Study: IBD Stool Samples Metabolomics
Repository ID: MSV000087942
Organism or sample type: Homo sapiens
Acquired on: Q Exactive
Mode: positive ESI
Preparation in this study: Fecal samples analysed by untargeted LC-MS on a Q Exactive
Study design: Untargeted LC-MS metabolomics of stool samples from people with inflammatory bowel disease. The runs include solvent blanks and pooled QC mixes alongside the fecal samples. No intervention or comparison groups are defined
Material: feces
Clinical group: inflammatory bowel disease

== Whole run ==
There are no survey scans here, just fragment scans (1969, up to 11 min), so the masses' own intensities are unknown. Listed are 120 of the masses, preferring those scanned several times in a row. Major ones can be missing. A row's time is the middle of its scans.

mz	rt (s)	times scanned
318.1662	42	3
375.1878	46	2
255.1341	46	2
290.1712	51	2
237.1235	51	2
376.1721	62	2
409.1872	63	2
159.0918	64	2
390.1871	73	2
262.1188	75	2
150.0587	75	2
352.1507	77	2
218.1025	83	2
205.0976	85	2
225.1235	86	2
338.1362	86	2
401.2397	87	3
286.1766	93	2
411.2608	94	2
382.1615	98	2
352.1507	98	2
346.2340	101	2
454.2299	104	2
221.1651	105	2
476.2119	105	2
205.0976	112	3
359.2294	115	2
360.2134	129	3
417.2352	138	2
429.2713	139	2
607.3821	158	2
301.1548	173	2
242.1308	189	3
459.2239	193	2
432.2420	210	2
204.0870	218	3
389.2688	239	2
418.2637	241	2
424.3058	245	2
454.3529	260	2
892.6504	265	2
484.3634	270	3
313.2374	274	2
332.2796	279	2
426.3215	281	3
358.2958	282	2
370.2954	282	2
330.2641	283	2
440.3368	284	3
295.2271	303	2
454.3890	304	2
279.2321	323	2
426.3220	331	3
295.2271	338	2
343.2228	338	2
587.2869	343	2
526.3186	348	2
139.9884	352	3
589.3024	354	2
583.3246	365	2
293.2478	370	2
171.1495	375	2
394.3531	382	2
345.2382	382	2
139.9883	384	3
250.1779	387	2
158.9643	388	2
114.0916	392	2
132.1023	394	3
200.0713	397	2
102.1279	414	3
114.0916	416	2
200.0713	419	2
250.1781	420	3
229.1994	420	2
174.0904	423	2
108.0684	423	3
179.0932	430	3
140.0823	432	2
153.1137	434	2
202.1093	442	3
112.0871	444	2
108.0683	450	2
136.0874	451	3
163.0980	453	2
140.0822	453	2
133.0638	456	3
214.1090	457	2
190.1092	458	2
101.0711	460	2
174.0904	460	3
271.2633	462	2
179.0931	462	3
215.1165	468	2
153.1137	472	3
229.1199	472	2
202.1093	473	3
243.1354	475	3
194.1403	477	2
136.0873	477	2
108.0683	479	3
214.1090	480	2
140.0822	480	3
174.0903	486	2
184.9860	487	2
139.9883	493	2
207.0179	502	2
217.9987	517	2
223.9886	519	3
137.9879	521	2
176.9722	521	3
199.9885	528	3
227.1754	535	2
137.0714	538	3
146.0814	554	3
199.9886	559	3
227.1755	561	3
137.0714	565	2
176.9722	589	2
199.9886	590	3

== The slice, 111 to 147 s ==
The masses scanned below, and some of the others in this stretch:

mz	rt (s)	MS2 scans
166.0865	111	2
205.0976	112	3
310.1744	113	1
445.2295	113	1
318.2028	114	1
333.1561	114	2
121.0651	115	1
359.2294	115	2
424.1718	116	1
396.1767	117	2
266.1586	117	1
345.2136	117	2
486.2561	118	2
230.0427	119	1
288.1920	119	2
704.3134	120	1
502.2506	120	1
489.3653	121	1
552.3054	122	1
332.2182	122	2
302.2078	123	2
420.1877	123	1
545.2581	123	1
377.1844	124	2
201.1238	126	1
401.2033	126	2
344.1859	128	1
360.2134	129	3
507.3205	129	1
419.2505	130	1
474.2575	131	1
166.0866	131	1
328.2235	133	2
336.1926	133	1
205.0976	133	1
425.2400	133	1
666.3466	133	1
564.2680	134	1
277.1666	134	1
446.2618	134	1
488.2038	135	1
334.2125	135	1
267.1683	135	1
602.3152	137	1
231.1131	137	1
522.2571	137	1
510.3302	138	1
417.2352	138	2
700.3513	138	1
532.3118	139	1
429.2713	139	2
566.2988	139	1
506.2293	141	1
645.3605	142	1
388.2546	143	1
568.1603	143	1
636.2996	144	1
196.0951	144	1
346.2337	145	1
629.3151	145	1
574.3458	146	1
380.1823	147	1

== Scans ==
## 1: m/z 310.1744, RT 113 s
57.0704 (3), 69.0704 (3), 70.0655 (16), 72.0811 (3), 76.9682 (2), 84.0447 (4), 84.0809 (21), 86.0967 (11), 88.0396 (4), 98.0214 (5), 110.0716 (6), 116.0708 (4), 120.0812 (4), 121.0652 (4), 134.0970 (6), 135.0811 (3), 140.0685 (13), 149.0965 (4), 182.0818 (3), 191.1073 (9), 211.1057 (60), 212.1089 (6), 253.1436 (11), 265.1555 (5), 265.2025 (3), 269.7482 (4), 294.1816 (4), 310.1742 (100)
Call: C13H25N3NaO4+; most likely C13H25N3O4 as [M+Na]+. No structure assigned. A better scan would help confirm this.
Peaks:
310.1742 = C13H25N3NaO4+ (precursor)
211.1057 = C8H16N2NaO3+
191.1073 = C12H15O2+
182.0818 = C9H12NO3+
149.0965 = C10H13O+
140.0685 = C5H11NNaO2+
135.0811 = C9H11O+
134.0970 = C9H12N+
121.0652 = C8H9O+
120.0812 = C8H10N+
116.0708 = C5H10NO2+
110.0716 = C5H8N3+
98.0214 = C2H5NNaO2+
88.0396 = C3H6NO2+
86.0967 = C5H12N+
84.0809 = C5H10N+
84.0447 = C4H6NO+
72.0811 = C4H10N+
70.0655 = C4H8N+
69.0704 = C5H9+
57.0704 = C4H9+

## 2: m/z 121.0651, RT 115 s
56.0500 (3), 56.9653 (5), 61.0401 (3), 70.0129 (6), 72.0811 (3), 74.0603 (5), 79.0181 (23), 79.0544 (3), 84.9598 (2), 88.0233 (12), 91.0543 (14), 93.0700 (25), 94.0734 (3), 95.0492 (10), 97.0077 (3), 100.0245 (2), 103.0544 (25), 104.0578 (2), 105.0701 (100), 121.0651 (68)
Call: Ion formula C8H9O+; adduct and structure open.

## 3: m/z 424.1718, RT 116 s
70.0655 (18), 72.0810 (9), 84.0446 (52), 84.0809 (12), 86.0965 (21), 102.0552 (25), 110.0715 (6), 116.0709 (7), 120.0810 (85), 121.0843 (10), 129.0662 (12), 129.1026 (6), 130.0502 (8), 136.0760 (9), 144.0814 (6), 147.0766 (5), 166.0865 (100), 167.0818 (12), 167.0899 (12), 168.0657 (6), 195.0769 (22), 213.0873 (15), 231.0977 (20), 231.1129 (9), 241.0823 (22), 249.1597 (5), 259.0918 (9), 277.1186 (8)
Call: [M+H]+ of C19H25N3O8; a weak lead is Glu-Glu-Phe, NC(CCC(=O)O)C(=O)NC(CCC(=O)O)C(=O)NC(Cc1ccccc1)C(=O)O or something close to it.
Peaks:
277.1186 = C14H17N2O4+
249.1597 = C14H21N2O2+
241.0823 = C10H13N2O5+
231.1129 = C13H15N2O2+
231.0977 = C9H15N2O5+
213.0873 = C9H13N2O4+
195.0769 = C9H11N2O3+
168.0657 = C8H10NO3+
167.0818 = C8H11N2O2+
166.0865 = C9H12NO2+
147.0766 = C5H11N2O3+
144.0814 = C10H10N+
136.0760 = C8H10NO+
130.0502 = C5H8NO3+
129.1026 = C6H13N2O+
129.0662 = C5H9N2O2+
120.0810 = C8H10N+
116.0709 = C5H10NO2+
110.0715 = C5H8N3+
102.0552 = C4H8NO2+
86.0965 = C5H12N+
84.0809 = C5H10N+
84.0446 = C4H6NO+
72.0810 = C4H10N+
70.0655 = C4H8N+

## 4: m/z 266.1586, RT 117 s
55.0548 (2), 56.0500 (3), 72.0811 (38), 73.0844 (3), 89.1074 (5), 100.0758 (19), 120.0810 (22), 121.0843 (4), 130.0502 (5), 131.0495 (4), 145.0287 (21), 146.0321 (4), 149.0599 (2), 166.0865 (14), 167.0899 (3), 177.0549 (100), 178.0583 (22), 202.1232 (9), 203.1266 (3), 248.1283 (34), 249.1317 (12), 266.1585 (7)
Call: C14H21N2O3+; most likely C14H20N2O3 as [M+H]+. No structure assigned. The selected precursor is its M+1 isotope peak.

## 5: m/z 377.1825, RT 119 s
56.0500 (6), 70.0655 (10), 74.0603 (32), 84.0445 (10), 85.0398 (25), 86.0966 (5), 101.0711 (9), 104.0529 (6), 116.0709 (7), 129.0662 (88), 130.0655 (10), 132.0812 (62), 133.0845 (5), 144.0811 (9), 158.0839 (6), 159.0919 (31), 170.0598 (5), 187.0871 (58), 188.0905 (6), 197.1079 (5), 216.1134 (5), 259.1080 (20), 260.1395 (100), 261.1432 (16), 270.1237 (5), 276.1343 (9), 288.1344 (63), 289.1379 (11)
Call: [M+H]+ of C18H24N4O5; a weak lead is CC(NC(=O)C(Cc1c[nH]c2ccccc12)NC(=O)C(N)C(C)O)C(=O)O or something close to it.
Peaks:
288.1344 = C15H18N3O3+
276.1343 = C14H18N3O3+
270.1237 = C15H16N3O2+
260.1395 = C14H18N3O2+
259.1080 = C14H15N2O3+
216.1134 = C12H14N3O+
197.1079 = C13H13N2+
187.0871 = C11H11N2O+
170.0598 = C11H8NO+
159.0919 = C10H11N2+
144.0811 = C10H10N+
132.0812 = C9H10N+
130.0655 = C9H8N+
129.0662 = C5H9N2O2+
116.0709 = C5H10NO2+
101.0711 = C4H9N2O+
86.0966 = C5H12N+
85.0398 = C3H5N2O+
84.0445 = C4H6NO+
74.0603 = C3H8NO+
70.0655 = C4H8N+
56.0500 = C3H6N+

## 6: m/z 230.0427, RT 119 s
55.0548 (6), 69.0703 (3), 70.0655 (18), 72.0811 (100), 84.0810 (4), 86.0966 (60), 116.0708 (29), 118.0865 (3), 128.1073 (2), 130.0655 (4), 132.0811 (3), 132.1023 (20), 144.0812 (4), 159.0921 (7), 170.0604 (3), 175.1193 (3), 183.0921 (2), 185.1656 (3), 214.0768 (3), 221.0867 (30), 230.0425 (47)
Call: Tentative composition C10H9NNaO4+. This ion alone may not settle the call. Much of the strong signal is not assigned to this ion.

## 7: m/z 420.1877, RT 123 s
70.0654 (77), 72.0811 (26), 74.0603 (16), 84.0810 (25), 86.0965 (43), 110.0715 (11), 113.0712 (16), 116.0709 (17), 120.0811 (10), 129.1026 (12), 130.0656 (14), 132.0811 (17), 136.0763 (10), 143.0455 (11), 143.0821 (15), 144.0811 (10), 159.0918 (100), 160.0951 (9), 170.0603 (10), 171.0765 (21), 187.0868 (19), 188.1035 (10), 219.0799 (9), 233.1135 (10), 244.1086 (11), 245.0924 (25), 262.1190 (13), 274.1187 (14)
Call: Tentative composition C19H26N5O6+.
Peaks:
274.1187 = C14H16N3O3+
262.1190 = C13H16N3O3+
245.0924 = C13H13N2O3+
244.1086 = C13H14N3O2+
233.1135 = C9H17N2O5+
188.1035 = C7H14N3O3+
187.0868 = C11H11N2O+
171.0765 = C7H11N2O3+
170.0603 = C11H8NO+
159.0918 = C10H11N2+
144.0811 = C10H10N+
143.0821 = C6H11N2O2+
143.0455 = C5H7N2O3+
136.0763 = C8H10NO+
132.0811 = C9H10N+
130.0656 = C9H8N+
129.1026 = C6H13N2O+
120.0811 = C8H10N+
116.0709 = C5H10NO2+
113.0712 = C5H9N2O+
110.0715 = C5H8N3+
86.0965 = C5H12N+
84.0810 = C5H10N+
74.0603 = C3H8NO+
72.0811 = C4H10N+
70.0654 = C4H8N+

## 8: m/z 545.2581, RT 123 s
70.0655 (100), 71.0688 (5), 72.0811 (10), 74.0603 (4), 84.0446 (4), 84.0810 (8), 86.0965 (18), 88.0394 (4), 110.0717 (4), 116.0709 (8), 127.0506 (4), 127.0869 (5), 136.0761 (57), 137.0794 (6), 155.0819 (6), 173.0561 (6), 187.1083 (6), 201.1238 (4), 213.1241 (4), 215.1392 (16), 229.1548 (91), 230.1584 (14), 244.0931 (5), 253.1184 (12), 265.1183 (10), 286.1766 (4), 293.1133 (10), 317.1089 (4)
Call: Tentative formulas, best first: C23H41N6O5S2+, score 0.19. Fragments with one fitting formula: 173.0561 C6H9N2O4+, 155.0819 C7H11N2O2+, 136.0761 C8H10NO+, 116.0709 C5H10NO2+, 86.0965 C5H12N+, 84.0810 C5H10N+, 72.0811 C4H10N+, 70.0655 C4H8N+.

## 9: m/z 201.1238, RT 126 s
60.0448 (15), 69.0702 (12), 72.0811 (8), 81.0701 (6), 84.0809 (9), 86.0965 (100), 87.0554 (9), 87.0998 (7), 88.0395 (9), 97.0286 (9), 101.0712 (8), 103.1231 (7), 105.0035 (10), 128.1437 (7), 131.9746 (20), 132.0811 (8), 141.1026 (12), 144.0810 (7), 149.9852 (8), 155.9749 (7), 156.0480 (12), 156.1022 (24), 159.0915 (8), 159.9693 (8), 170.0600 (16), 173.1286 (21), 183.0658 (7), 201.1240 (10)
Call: Tentative composition C9H17N2O3+.
Peaks:
201.1240 = C9H17N2O3+ (precursor)
173.1286 = C8H17N2O2+
156.1022 = C8H14NO2+
141.1026 = C7H13N2O+
103.1231 = C5H15N2+
101.0712 = C4H9N2O+
97.0286 = C5H5O2+
88.0395 = C3H6NO2+
87.0554 = C3H7N2O+
86.0965 = C5H12N+
84.0809 = C5H10N+
81.0701 = C6H9+
72.0811 = C4H10N+
69.0702 = C5H9+
60.0448 = C2H6NO+
Possible structures for C9H16N2O3 [M+H]+ (probability):
CC(C)CC1N=C(O)C(CO)N=C1O (15%)
something else (85%)

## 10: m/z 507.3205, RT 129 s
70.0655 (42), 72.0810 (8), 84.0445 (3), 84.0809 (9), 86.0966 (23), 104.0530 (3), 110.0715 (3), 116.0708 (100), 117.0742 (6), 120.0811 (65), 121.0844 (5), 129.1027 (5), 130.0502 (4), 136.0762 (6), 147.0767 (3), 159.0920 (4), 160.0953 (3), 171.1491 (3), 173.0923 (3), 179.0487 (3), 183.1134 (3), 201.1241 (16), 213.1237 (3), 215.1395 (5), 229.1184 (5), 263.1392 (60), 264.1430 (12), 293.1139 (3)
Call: Fragments with one fitting formula: 136.0762 C8H10NO+, 120.0811 C8H10N+, 116.0708 C5H10NO2+, 86.0966 C5H12N+, 84.0809 C5H10N+, 72.0810 C4H10N+, 70.0655 C4H8N+.

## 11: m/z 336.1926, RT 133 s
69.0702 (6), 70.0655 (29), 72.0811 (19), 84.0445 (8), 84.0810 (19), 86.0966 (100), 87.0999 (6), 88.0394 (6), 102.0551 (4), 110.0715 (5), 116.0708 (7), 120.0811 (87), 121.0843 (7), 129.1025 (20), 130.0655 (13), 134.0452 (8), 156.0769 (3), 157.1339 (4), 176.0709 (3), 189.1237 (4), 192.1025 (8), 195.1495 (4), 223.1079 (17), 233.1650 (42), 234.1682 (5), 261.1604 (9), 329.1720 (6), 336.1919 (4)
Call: [M+H]+ of C17H25N3O4; a weak lead is Phe-Leu-Gly, CC(C)CC(NC(=O)C(N)Cc1ccccc1)C(=O)NCC(=O)O or something close to it.
Peaks:
336.1919 = C17H26N3O4+ (precursor)
261.1604 = C15H21N2O2+
233.1650 = C14H21N2O+
223.1079 = C11H15N2O3+
195.1495 = C11H19N2O+
192.1025 = C11H14NO2+
134.0452 = C4H8NO4+
130.0655 = C9H8N+
129.1025 = C6H13N2O+
120.0811 = C8H10N+
116.0708 = C5H10NO2+
110.0715 = C5H8N3+
88.0394 = C3H6NO2+
86.0966 = C5H12N+
84.0810 = C5H10N+
84.0445 = C4H6NO+
72.0811 = C4H10N+
70.0655 = C4H8N+
69.0702 = C5H9+

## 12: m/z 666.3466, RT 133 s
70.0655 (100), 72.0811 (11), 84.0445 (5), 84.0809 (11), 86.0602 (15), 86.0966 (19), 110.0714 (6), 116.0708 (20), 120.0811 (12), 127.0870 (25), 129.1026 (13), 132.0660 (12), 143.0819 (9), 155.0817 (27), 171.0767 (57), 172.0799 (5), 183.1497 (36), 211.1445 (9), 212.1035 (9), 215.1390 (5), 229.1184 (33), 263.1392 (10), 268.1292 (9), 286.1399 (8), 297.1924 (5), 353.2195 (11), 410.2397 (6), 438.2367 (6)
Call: Tentative formulas, best first: C29H52N3O14+, score 0.15. Fragments with one fitting formula: 171.0767 C7H11N2O3+, 155.0817 C7H11N2O2+, 143.0819 C6H11N2O2+, 132.0660 C5H10NO3+, 129.1026 C6H13N2O+, 127.0870 C6H11N2O+, 120.0811 C8H10N+, 116.0708 C5H10NO2+, 110.0714 C5H8N3+, 86.0966 C5H12N+, 86.0602 C4H8NO+, 84.0809 C5H10N+, 72.0811 C4H10N+, 70.0655 C4H8N+.

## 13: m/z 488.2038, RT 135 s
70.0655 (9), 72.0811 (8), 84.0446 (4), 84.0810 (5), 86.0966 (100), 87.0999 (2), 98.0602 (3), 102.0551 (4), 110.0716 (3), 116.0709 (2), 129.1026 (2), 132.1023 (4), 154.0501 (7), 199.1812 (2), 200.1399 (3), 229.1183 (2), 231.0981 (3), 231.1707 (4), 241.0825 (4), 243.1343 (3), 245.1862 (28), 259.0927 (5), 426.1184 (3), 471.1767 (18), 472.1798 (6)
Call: Tentative formulas, best first: C24H30N3O8+, score 0.55. Assuming C24H30N3O8+: fragment formulas: 471.1767 C24H27N2O8+, 259.0927 C10H15N2O6+, 231.1707 C11H23N2O3+, 154.0501 C7H8NO3+, 132.1023 C6H14NO2+, 86.0966 C5H12N+, 84.0810 C5H10N+, 84.0446 C4H6NO+, 72.0811 C4H10N+, 70.0655 C4H8N+. Mass differences fit NH3 to 471.1767.

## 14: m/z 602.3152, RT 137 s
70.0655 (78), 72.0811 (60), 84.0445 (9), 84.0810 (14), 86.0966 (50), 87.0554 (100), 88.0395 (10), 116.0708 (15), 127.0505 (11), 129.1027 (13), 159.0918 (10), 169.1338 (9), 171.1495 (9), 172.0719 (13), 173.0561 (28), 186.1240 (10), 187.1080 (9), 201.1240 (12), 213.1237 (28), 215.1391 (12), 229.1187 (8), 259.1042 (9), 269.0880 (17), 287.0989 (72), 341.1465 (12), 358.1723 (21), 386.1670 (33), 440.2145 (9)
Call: Tentative composition C25H44N7O10+.
Peaks:
440.2145 = C19H30N5O7+
386.1670 = C15H24N5O7+
341.1465 = C14H21N4O6+
287.0989 = C10H15N4O6+
259.1042 = C9H15N4O5+
229.1187 = C10H17N2O4+
215.1391 = C10H19N2O3+
213.1237 = C10H17N2O3+
201.1240 = C9H17N2O3+
187.1080 = C8H15N2O3+
186.1240 = C8H16N3O2+
173.0561 = C6H9N2O4+
172.0719 = C6H10N3O3+
171.1495 = C9H19N2O+
169.1338 = C9H17N2O+
159.0918 = C10H11N2+
129.1027 = C6H13N2O+
127.0505 = C5H7N2O2+
116.0708 = C5H10NO2+
88.0395 = C3H6NO2+
87.0554 = C3H7N2O+
86.0966 = C5H12N+
84.0810 = C5H10N+
84.0445 = C4H6NO+
72.0811 = C4H10N+
70.0655 = C4H8N+

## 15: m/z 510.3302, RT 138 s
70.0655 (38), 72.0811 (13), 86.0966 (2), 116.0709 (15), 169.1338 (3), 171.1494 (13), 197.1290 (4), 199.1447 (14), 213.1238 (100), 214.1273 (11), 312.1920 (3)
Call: [M+H]+ of C25H43N5O6; a weak lead is CC(C)C(N)C(=O)NC(C(=O)NC(C(=O)N1CCCC1C(=O)N1CCCC1C(=O)O)C(C)C)C(C)C or something close to it. Likely class: Polypeptides.
Peaks:
213.1238 = C10H17N2O3+
199.1447 = C10H19N2O2+
171.1494 = C9H19N2O+
116.0709 = C5H10NO2+
72.0811 = C4H10N+
70.0655 = C4H8N+

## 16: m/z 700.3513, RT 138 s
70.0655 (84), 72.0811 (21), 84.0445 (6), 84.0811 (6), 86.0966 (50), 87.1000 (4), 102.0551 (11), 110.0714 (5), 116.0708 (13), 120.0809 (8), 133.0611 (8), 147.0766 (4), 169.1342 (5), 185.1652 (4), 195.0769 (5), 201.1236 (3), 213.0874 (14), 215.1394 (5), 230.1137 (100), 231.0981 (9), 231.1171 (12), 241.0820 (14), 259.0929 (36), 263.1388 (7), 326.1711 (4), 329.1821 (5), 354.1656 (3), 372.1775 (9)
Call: [M+H]+ of C30H49N7O12; a weak lead is CCC(C)C(NC(=O)C(CCC(=O)O)NC(=O)C(N)CCC(=O)O)C(=O)NC(C(=O)N1CCCC1C(=O)NC(CC(N)=O)C(=O)O)C(C)C or something close to it.
Peaks:
263.1388 = C14H19N2O3+
259.0929 = C10H15N2O6+
241.0820 = C10H13N2O5+
231.0981 = C9H15N2O5+
230.1137 = C9H16N3O4+
215.1394 = C10H19N2O3+
213.0874 = C9H13N2O4+
195.0769 = C9H11N2O3+
169.1342 = C9H17N2O+
147.0766 = C5H11N2O3+
133.0611 = C4H9N2O3+
120.0809 = C8H10N+
116.0708 = C5H10NO2+
110.0714 = C5H8N3+
102.0551 = C4H8NO2+
86.0966 = C5H12N+
84.0811 = C5H10N+
84.0445 = C4H6NO+
72.0811 = C4H10N+
70.0655 = C4H8N+

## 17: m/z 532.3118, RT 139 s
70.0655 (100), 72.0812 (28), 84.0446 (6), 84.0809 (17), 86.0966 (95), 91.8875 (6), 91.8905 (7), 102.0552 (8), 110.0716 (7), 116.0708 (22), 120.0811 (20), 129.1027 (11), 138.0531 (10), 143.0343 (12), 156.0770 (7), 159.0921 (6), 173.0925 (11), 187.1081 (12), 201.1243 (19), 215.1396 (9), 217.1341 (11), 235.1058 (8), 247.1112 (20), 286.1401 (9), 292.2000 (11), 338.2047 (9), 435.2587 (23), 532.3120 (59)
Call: Comes out with scan 15, and the two masses fit one molecule, C25H43N5O6, as [M+H]+ there and [M+Na]+ here. So this ion is probably C25H43N5NaO6+.
Peaks:
532.3120 = C25H43N5NaO6+ (precursor)
435.2587 = C20H36N4NaO5+
292.2000 = C14H27N3NaO2+
286.1401 = C12H20N3O5+
247.1112 = C16H13N3+•
235.1058 = C10H16N2NaO3+
217.1341 = C13H17N2O+
215.1396 = C10H19N2O3+
201.1243 = C9H17N2O3+
187.1081 = C8H15N2O3+
173.0925 = C7H13N2O3+
159.0921 = C10H11N2+
156.0770 = C6H10N3O2+
143.0343 = C6H7O4+
138.0531 = C5H9NNaO2+
129.1027 = C6H13N2O+
120.0811 = C8H10N+
116.0708 = C5H10NO2+
110.0716 = C5H8N3+
102.0552 = C4H8NO2+
86.0966 = C5H12N+
84.0809 = C5H10N+
84.0446 = C4H6NO+
72.0812 = C4H10N+
70.0655 = C4H8N+

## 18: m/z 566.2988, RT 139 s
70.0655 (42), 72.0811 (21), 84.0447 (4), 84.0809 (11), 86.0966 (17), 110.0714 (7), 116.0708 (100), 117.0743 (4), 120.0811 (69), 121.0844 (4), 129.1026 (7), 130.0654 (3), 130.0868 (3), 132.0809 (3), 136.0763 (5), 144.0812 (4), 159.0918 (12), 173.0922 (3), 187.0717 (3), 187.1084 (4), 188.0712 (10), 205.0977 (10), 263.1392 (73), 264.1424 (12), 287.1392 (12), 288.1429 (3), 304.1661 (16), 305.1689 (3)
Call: Tentative composition C30H40N5O6+.
Peaks:
304.1661 = C16H22N3O3+
287.1392 = C16H19N2O3+
263.1392 = C14H19N2O3+
205.0977 = C11H13N2O2+
188.0712 = C11H10NO2+
187.1084 = C8H15N2O3+
159.0918 = C10H11N2+
136.0763 = C8H10NO+
129.1026 = C6H13N2O+
120.0811 = C8H10N+
116.0708 = C5H10NO2+
110.0714 = C5H8N3+
86.0966 = C5H12N+
84.0809 = C5H10N+
84.0447 = C4H6NO+
72.0811 = C4H10N+
70.0655 = C4H8N+
Possible structures for C30H39N5O6 [M+H]+ (probability):
CC(C)C(N)C(=O)NCC(=O)NC(Cc1ccccc1)C(=O)NC(Cc1ccccc1)C(=O)N1CCCC1C(=O)O (in silico) (11%)
something else (89%)

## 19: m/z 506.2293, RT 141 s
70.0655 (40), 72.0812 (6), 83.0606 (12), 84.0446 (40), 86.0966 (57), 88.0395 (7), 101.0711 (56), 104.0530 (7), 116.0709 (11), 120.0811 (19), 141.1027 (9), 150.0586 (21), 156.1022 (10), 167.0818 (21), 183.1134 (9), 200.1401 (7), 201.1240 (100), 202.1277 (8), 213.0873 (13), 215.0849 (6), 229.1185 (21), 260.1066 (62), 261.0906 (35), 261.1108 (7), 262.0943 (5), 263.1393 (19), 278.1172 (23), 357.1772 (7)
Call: Tentative formulas, best first: C28H32N3O6+, score 0.46. Fragments with one fitting formula: 167.0818 C8H11N2O2+, 156.1022 C8H14NO2+, 141.1027 C7H13N2O+, 120.0811 C8H10N+, 116.0709 C5H10NO2+, 101.0711 C4H9N2O+, 88.0395 C3H6NO2+, 86.0966 C5H12N+, 84.0446 C4H6NO+, 83.0606 C4H7N2+, 72.0812 C4H10N+, 70.0655 C4H8N+.

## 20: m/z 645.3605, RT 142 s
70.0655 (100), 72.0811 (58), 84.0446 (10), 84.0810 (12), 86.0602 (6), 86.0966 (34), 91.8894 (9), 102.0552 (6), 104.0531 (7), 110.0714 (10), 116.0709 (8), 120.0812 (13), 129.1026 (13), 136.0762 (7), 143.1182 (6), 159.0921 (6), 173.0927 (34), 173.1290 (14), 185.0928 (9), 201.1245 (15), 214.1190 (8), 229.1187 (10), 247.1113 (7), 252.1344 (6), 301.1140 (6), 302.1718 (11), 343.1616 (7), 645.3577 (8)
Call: C30H50N6NaO8+; most likely C30H50N6O8 as [M+Na]+. No structure assigned. This ion alone may not settle the call.
Peaks:
645.3577 = C30H50N6NaO8+ (precursor)
343.1616 = C14H23N4O6+
302.1718 = C13H24N3O5+
252.1344 = C12H18N3O3+
247.1113 = C18H15O+
229.1187 = C10H17N2O4+
214.1190 = C9H16N3O3+
185.0928 = C8H13N2O3+
173.1290 = C8H17N2O2+
173.0927 = C7H13N2O3+
159.0921 = C10H11N2+
143.1182 = C7H15N2O+
136.0762 = C8H10NO+
129.1026 = C6H13N2O+
120.0812 = C8H10N+
116.0709 = C5H10NO2+
110.0714 = C5H8N3+
102.0552 = C4H8NO2+
86.0966 = C5H12N+
86.0602 = C4H8NO+
84.0810 = C5H10N+
84.0446 = C4H6NO+
72.0811 = C4H10N+
70.0655 = C4H8N+

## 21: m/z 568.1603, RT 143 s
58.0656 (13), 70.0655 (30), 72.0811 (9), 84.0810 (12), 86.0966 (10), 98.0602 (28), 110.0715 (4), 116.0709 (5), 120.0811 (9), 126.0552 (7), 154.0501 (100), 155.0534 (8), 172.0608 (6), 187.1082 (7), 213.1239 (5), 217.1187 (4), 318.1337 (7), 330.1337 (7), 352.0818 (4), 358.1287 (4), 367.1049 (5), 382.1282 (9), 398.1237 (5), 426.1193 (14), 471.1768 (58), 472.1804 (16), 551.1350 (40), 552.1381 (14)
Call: Tentative formulas, best first: C24H30N3O11S+, score 0.53. Assuming C24H30N3O11S+: assigned product ions: 551.1350 C24H27N2O11S+, 471.1768 C24H27N2O8+, 217.1187 C9H17N2O4+, 213.1239 C10H17N2O3+, 187.1082 C8H15N2O3+, 172.0608 C7H10NO4+, 154.0501 C7H8NO3+, 126.0552 C6H8NO2+, 120.0811 C8H10N+, 116.0709 C5H10NO2+, 98.0602 C5H8NO+, 86.0966 C5H12N+, 84.0810 C5H10N+, 72.0811 C4H10N+, 70.0655 C4H8N+, 58.0656 C3H8N+. Mass differences fit NH3 to 551.1350.

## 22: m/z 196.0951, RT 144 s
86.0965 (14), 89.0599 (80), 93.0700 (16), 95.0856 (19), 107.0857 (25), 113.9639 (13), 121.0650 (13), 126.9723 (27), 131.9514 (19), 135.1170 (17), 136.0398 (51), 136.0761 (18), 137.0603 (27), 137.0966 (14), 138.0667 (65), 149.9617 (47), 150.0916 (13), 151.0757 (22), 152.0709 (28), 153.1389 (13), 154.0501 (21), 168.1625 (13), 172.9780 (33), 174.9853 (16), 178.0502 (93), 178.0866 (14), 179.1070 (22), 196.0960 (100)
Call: Tentative composition C8H15NNaO3+. This ion alone may not settle the call.

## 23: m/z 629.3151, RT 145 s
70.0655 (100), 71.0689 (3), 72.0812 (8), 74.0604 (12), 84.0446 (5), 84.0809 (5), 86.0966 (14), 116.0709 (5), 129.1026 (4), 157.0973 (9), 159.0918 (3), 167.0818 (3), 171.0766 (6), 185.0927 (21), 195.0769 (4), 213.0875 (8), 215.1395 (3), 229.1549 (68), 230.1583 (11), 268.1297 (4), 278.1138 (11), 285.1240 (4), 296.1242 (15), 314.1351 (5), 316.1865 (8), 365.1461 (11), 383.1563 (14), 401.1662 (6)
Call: Tentative formulas, best first: C27H45N6O11+, score 0.46. Fragments with one fitting formula: 171.0766 C7H11N2O3+, 157.0973 C7H13N2O2+, 116.0709 C5H10NO2+, 86.0966 C5H12N+, 84.0446 C4H6NO+, 74.0604 C3H8NO+, 72.0812 C4H10N+, 70.0655 C4H8N+.

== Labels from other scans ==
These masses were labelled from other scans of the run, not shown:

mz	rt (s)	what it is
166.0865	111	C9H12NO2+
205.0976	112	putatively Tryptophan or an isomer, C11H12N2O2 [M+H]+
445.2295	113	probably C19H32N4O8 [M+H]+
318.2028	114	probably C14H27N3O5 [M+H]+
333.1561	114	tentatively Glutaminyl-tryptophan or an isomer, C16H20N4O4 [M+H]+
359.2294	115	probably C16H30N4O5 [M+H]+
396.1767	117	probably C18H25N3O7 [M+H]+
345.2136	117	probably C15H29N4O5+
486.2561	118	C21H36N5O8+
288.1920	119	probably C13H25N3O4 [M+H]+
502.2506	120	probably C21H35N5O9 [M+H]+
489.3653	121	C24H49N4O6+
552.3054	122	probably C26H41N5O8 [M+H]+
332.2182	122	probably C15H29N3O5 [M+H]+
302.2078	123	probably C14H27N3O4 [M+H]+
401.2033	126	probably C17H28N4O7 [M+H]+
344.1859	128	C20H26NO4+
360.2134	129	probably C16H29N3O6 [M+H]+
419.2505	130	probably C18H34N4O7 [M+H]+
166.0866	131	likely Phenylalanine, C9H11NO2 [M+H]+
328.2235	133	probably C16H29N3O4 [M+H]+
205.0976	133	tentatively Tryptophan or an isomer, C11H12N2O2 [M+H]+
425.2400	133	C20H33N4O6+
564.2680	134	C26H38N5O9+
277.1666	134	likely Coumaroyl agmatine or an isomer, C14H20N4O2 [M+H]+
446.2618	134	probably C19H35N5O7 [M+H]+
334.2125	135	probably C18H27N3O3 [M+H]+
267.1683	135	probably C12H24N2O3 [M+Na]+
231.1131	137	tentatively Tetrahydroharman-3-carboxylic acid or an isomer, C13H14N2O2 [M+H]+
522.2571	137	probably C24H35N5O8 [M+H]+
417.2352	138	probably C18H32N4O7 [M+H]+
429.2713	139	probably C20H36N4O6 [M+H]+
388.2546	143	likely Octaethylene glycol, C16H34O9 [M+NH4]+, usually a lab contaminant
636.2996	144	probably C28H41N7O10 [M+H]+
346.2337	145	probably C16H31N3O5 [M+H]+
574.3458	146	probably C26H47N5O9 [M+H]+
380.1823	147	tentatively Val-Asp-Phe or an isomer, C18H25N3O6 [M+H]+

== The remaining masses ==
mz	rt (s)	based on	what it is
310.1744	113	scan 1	probably C13H25N3O4 [M+Na]+
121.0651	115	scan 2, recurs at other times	probably C8H9O+ (perhaps background, or a peak's tail)
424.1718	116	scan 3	tentatively Glu-Glu-Phe or an isomer, C19H25N3O8 [M+H]+
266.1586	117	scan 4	perhaps an isotope peak of C14H21N2O3+
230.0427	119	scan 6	tentatively C10H9NNaO4+ (the spectrum may be mixed)
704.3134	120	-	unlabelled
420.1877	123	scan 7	tentatively C19H26N5O6+
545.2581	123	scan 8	unlabelled
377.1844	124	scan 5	tentatively CC(NC(=O)C(Cc1c[nH]c2ccccc12)NC(=O)C(N)C(C)O)C(=O)O or an isomer, C18H24N4O5 [M+H]+
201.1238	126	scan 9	tentatively C9H17N2O3+
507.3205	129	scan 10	unlabelled
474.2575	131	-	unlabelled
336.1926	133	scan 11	tentatively Phe-Leu-Gly or an isomer, C17H25N3O4 [M+H]+
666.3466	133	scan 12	unlabelled
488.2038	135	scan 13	unlabelled
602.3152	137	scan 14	tentatively C25H44N7O10+
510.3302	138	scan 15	tentatively CC(C)C(N)C(=O)NC(C(=O)NC(C(=O)N1CCCC1C(=O)N1CCCC1C(=O)O)C(C)C)C(C)C or an isomer, C25H43N5O6 [M+H]+
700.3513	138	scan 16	tentatively CCC(C)C(NC(=O)C(CCC(=O)O)NC(=O)C(N)CCC(=O)O)C(=O)NC(C(=O)N1CCCC1C(=O)NC(CC(N)=O)C(=O)O)C(C)C or an isomer, C30H49N7O12 [M+H]+
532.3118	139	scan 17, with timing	probably [M+Na]+ of the molecule that gives 510.3302 (C25H43N5O6)
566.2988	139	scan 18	tentatively C30H40N5O6+
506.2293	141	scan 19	unlabelled
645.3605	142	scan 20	probably C30H50N6O8 [M+Na]+
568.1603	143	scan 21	unlabelled
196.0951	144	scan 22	tentatively C8H15NNaO3+
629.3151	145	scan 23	unlabelled

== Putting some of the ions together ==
- At 138 s, 2 masses probably come from one molecule, tentatively CC(C)C(N)C(=O)NC(C(=O)NC(C(=O)N1CCCC1C(=O)N1CCCC1C(=O)O)C(C)C)C(C)C or an isomer (C25H43N5O6): 510.3302 [M+H]+ and 532.3118 [M+Na]+.